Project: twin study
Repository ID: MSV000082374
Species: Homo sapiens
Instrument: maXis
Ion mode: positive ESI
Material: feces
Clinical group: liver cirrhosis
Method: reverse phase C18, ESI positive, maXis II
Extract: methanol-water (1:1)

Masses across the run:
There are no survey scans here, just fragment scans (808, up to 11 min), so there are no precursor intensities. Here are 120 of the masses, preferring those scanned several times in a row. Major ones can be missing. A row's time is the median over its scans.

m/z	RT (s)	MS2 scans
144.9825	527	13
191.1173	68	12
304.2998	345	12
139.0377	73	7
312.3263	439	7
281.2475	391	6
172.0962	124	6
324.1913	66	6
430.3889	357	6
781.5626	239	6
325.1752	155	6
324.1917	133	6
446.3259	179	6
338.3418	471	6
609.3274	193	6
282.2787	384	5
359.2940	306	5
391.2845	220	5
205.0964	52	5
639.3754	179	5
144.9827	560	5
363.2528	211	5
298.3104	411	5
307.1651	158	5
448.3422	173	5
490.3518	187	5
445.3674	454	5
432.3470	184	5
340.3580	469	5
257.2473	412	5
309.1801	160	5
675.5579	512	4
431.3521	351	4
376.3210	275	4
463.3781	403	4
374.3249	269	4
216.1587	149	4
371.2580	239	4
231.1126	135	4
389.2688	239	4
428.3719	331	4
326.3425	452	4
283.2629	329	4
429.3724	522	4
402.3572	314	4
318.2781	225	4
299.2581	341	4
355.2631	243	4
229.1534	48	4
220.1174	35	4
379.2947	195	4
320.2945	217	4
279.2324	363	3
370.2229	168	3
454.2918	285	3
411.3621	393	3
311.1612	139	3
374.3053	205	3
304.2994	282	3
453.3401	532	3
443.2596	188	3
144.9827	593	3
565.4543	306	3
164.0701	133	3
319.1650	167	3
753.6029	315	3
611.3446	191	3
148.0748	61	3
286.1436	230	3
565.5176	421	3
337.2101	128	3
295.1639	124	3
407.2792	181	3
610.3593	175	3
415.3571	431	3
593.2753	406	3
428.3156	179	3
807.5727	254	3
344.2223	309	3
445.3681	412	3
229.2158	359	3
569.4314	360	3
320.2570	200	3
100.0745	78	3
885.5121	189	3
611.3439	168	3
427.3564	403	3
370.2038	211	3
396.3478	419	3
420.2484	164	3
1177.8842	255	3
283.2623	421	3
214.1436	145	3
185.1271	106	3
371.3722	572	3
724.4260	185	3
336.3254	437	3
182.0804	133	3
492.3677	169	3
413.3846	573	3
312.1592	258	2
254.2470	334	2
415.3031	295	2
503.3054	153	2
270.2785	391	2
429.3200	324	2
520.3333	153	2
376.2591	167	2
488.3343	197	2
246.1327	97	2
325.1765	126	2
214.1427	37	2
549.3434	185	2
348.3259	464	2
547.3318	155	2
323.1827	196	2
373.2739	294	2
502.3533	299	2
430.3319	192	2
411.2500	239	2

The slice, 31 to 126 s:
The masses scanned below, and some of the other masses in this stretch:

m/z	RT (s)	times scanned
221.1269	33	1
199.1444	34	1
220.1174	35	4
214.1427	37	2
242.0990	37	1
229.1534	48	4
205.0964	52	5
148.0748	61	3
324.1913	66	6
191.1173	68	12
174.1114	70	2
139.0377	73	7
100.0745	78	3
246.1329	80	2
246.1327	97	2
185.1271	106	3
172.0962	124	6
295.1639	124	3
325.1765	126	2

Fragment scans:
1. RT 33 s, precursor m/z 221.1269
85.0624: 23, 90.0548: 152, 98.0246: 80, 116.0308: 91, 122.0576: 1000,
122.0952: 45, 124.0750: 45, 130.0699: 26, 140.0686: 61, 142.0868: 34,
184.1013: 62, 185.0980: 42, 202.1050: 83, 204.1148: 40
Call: The ion is C10H18N2NaO2+.
Peaks: m/z 124.0750 C7H10NO+ (loss of C3H8NNaO); m/z 122.0952 C8H12N+ (loss of C2H6NNaO2); m/z 122.0576 C5H9NNaO+ (loss of C5H9NO); m/z 90.0548 C3H8NO2+

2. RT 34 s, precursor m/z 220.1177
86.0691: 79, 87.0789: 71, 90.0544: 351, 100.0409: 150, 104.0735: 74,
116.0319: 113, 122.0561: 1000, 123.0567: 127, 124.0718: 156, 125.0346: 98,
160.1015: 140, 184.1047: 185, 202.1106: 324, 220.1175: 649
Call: Tentatively pantothenic acid, CC(C)(CO)C(O)C(=O)NCCC(=O)O (C9H17NO5, [M+H]+).
Peaks: m/z 220.1175 C9H18NO5+ precursor; m/z 90.0544 C3H8NO2+; m/z 87.0789 C5H11O+
Possible structures for C9H17NO5 [M+H]+ (probability): pantothenic acid, CC(C)(CO)C(O)C(=O)NCCC(=O)O, p=0.56; not listed, p=0.44

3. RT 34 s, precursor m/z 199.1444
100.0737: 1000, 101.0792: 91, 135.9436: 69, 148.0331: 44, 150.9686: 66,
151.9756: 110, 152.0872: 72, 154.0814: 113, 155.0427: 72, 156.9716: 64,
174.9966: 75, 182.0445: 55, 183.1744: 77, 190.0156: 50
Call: Ion formula probably C10H19N2O2+. A better scan would help confirm this. Some main peaks are unassigned, so the spectrum may be mixed.

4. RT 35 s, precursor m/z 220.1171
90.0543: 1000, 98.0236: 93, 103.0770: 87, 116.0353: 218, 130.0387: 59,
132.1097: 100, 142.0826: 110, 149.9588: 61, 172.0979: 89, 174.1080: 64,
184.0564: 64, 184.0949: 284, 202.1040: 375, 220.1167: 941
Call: [M+H]+ of C9H17NO5, probably pantothenic acid, CC(C)(CO)C(O)C(=O)NCCC(=O)O. Class: Organooxygen compounds. A better scan would help confirm this.
Peaks: m/z 220.1167 C9H18NO5+ precursor; m/z 184.0949 C9H14NO3+ (loss of 2 H2O); m/z 98.0236 C4H4NO2+; m/z 90.0543 C3H8NO2+
Possible structures for C9H17NO5 [M+H]+ (probability): pantothenic acid, CC(C)(CO)C(O)C(=O)NCCC(=O)O, p=0.86; not listed, p=0.14

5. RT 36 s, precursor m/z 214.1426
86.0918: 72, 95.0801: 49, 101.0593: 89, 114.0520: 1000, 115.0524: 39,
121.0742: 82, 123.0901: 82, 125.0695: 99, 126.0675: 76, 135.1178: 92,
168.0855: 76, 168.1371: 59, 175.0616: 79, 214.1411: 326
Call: Ion formula probably C11H20NO3+. A better scan would help confirm this. Some main peaks are unassigned, so the spectrum may be mixed.

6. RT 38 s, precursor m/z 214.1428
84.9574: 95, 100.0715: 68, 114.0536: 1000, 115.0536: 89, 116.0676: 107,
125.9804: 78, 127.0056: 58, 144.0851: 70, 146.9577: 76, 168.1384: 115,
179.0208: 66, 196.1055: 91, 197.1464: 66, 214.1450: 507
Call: Low-mass fragments fit 168.1384 C10H18NO+. Tentative formulas, best first: C11H20NO3+ 0.47. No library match.

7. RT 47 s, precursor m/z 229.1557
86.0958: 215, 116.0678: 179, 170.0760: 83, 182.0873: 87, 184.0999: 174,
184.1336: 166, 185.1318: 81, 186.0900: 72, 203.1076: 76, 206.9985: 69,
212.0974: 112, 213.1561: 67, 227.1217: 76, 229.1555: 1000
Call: The ion is C11H21N2O3+. A better scan would help confirm this.

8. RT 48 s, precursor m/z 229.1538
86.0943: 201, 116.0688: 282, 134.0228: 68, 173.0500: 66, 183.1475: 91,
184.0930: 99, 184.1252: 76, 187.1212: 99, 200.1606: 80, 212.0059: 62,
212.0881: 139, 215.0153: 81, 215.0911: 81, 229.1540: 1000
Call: Ion formula probably C11H21N2O3+.

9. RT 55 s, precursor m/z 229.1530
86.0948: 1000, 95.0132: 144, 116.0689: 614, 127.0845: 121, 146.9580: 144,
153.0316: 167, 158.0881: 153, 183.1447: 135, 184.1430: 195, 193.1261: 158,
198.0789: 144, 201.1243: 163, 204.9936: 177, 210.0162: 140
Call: Low-mass fragments fit 116.0689 C5H10NO2+, 86.0948 C5H12N+. Tentative formulas, best first: C11H21N2O3+ 0.22. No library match.

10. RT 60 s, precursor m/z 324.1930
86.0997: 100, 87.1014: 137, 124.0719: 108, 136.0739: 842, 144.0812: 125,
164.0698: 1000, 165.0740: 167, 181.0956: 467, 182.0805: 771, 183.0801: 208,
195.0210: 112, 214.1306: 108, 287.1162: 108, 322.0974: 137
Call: Ion formula probably C16H26N3O4+. A better scan would help confirm this.
Peaks: m/z 183.0801 C13H11O+; m/z 182.0805 C9H12NO3+; m/z 181.0956 C9H13N2O2+; m/z 164.0698 C9H10NO2+; m/z 144.0812 C10H10N+; m/z 136.0739 C8H10NO+

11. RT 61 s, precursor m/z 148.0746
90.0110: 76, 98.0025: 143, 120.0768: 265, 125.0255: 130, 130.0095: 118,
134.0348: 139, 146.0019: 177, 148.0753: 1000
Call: Ion formula probably C9H10NO+. A better scan would help confirm this.

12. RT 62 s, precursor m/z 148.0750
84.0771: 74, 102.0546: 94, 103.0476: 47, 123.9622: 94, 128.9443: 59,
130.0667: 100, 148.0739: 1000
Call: Ion formula probably C9H10NO+.

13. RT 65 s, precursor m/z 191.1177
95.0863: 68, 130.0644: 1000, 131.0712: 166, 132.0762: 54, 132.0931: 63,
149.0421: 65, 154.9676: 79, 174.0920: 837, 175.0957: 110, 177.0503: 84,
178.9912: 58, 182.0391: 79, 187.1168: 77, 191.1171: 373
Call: Ion formula probably C11H15N2O+. A better scan would help confirm this.
Peaks: m/z 191.1171 C11H15N2O+ precursor; m/z 130.0644 C9H8N+ (loss of C2H7NO); m/z 95.0863 C7H11+ (loss of C4H4N2O)

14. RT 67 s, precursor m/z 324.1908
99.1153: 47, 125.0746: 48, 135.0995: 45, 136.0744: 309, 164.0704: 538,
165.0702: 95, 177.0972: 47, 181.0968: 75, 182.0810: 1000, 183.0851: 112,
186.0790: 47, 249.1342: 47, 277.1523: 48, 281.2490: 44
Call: Ion formula probably C16H26N3O4+.
Peaks: m/z 277.1523 C15H21N2O3+ (loss of CH5NO); m/z 182.0810 C9H12NO3+; m/z 181.0968 C9H13N2O2+; m/z 165.0702 C13H9+; m/z 164.0704 C9H10NO2+; m/z 136.0744 C8H10NO+; m/z 99.1153 C7H15+

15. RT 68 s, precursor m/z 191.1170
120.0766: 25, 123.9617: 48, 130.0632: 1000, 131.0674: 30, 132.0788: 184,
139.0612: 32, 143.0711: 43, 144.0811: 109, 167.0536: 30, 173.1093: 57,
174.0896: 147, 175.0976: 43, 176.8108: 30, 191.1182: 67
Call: Ion formula probably C11H15N2O+. Class: Indoles and derivatives.
Peaks: m/z 191.1182 C11H15N2O+ precursor; m/z 174.0896 C11H12NO+ (loss of NH3); m/z 144.0811 C10H10N+ (loss of CH5NO); m/z 132.0788 C9H10N+ (loss of C2H5NO); m/z 130.0632 C9H8N+ (loss of C2H7NO)

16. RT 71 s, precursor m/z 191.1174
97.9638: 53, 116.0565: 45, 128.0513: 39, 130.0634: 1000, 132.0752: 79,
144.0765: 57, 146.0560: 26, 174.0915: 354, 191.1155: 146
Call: [M+H]+ of C11H14N2O, probably Tryptophanol, NC(CO)Cc1c[nH]c2ccccc12. Class: Indoles and derivatives.
Peaks: m/z 191.1155 C11H15N2O+ precursor; m/z 174.0915 C11H12NO+ (loss of NH3); m/z 130.0634 C9H8N+ indolylmethyl (quinolinium)
Possible structures for C11H14N2O [M+H]+ (probability): Tryptophanol, NC(CO)Cc1c[nH]c2ccccc12, p=0.71; not listed, p=0.29

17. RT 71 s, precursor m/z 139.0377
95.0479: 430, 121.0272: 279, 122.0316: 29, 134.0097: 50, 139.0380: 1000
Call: Ion C7H7O3+, likely [M+H]+ of C7H6O3; structure open.
Peaks: m/z 139.0380 C7H7O3+ precursor; m/z 121.0272 C7H5O2+ (loss of H2O); m/z 95.0479 C6H7O+ (loss of CO2)

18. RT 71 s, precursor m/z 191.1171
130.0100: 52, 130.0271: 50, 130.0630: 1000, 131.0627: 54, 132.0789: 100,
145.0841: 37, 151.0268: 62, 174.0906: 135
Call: Ion formula probably C11H15N2O+. A better scan would help confirm this. Some main peaks are unassigned, so the spectrum may be mixed.

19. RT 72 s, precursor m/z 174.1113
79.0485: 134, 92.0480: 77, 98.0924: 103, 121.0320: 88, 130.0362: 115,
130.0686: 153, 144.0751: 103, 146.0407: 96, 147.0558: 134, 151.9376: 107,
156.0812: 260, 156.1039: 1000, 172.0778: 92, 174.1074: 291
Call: The ion is C8H16NO3+. A better scan would help confirm this.

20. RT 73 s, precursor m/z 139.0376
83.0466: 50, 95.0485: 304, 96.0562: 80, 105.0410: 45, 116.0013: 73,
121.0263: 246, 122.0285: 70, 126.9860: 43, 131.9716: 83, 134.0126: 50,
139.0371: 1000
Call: The ion is C7H7O3+. A better scan would help confirm this.

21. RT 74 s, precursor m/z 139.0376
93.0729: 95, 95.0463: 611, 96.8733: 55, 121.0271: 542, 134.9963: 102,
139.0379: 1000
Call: The ion is C7H7O3+. A better scan would help confirm this.

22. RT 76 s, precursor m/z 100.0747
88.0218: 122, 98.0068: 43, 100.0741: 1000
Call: Ion formula probably C5H10NO+. A better scan would help confirm this.

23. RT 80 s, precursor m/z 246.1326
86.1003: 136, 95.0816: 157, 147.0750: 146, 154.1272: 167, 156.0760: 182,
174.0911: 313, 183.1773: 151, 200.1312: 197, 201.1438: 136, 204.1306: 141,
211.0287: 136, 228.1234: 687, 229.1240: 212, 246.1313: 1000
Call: Ion C11H20NO5+, likely [M+H]+ of C11H19NO5; structure open. Some main peaks are unassigned, so the spectrum may be mixed.

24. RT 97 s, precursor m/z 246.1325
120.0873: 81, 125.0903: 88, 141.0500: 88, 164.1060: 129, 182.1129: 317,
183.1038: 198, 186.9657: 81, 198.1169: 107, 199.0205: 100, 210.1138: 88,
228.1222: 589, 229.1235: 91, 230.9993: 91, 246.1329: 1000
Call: Ion formula probably C11H20NO5+.

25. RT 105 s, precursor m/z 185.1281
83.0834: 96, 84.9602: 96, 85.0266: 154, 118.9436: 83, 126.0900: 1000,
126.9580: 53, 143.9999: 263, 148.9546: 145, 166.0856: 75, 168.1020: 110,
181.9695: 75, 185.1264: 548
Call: Ion C9H17N2O2+, likely [M+H]+ of C9H16N2O2; structure open.
Peaks: m/z 185.1264 C9H17N2O2+ precursor; m/z 168.1020 C9H14NO2+ (loss of NH3); m/z 126.0900 C7H12NO+ (loss of C2H5NO); m/z 85.0266 C4H5O2+

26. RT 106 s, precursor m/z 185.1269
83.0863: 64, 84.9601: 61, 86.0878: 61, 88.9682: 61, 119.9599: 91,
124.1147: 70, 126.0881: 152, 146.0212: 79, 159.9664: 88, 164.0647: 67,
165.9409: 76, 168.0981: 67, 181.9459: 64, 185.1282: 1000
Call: The ion is C9H17N2O2+. A better scan would help confirm this.

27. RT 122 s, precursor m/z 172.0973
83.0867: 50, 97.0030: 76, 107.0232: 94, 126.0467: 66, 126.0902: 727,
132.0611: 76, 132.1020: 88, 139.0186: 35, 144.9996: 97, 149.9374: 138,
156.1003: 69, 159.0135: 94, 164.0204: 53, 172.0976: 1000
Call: Losses from the precursor: CH2O2 to 126.0902. Low-mass fragments fit 132.1020 C6H14NO2+. Tentative formulas, best first: C8H14NO3+ 0.79. If right, neutral C8H13NO3, [M+H]+. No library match.

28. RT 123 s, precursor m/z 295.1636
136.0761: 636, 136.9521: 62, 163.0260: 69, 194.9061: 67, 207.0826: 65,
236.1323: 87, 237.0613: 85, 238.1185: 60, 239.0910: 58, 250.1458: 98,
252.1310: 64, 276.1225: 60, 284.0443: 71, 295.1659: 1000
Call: Ion C15H23N2O4+, likely [M+H]+ of C15H22N2O4; structure open. Class: Carboxylic acids and derivatives. A better scan would help confirm this.
Peaks: m/z 295.1659 C15H23N2O4+ precursor; m/z 136.0761 C8H10NO+

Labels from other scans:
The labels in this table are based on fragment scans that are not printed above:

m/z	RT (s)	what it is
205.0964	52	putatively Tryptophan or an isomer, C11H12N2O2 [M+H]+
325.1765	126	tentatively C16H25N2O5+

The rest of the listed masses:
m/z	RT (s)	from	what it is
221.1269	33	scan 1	C10H18N2NaO2+
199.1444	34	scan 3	tentatively C10H19N2O2+ (the spectrum may be mixed)
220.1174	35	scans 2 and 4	likely pantothenic acid, C9H17NO5 [M+H]+
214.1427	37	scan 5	tentatively C11H20NO3+ (the spectrum may be mixed)
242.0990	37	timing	probably [M+Na]+ of the molecule that gives 220.1174 (likely pantothenic acid)
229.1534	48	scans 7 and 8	probably C11H21N2O3+
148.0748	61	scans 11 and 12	tentatively C9H10NO+
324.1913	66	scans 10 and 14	tentatively C16H26N3O4+
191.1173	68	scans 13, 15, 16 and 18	likely Tryptophanol, C11H14N2O [M+H]+
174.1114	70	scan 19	probably C8H16NO3+
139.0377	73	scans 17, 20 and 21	probably C7H6O3 [M+H]+
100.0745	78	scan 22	tentatively C5H10NO+
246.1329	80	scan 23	probably C11H19NO5 [M+H]+ (the spectrum may be mixed)
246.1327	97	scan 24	tentatively C11H20NO5+
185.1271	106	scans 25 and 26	probably C9H16N2O2 [M+H]+
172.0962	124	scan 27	unknown
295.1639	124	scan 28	probably C15H22N2O4 [M+H]+

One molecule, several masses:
- At 35 s, 2 masses probably come from one molecule, likely pantothenic acid (C9H17NO5): 220.1174 [M+H]+ and 242.0990 [M+Na]+.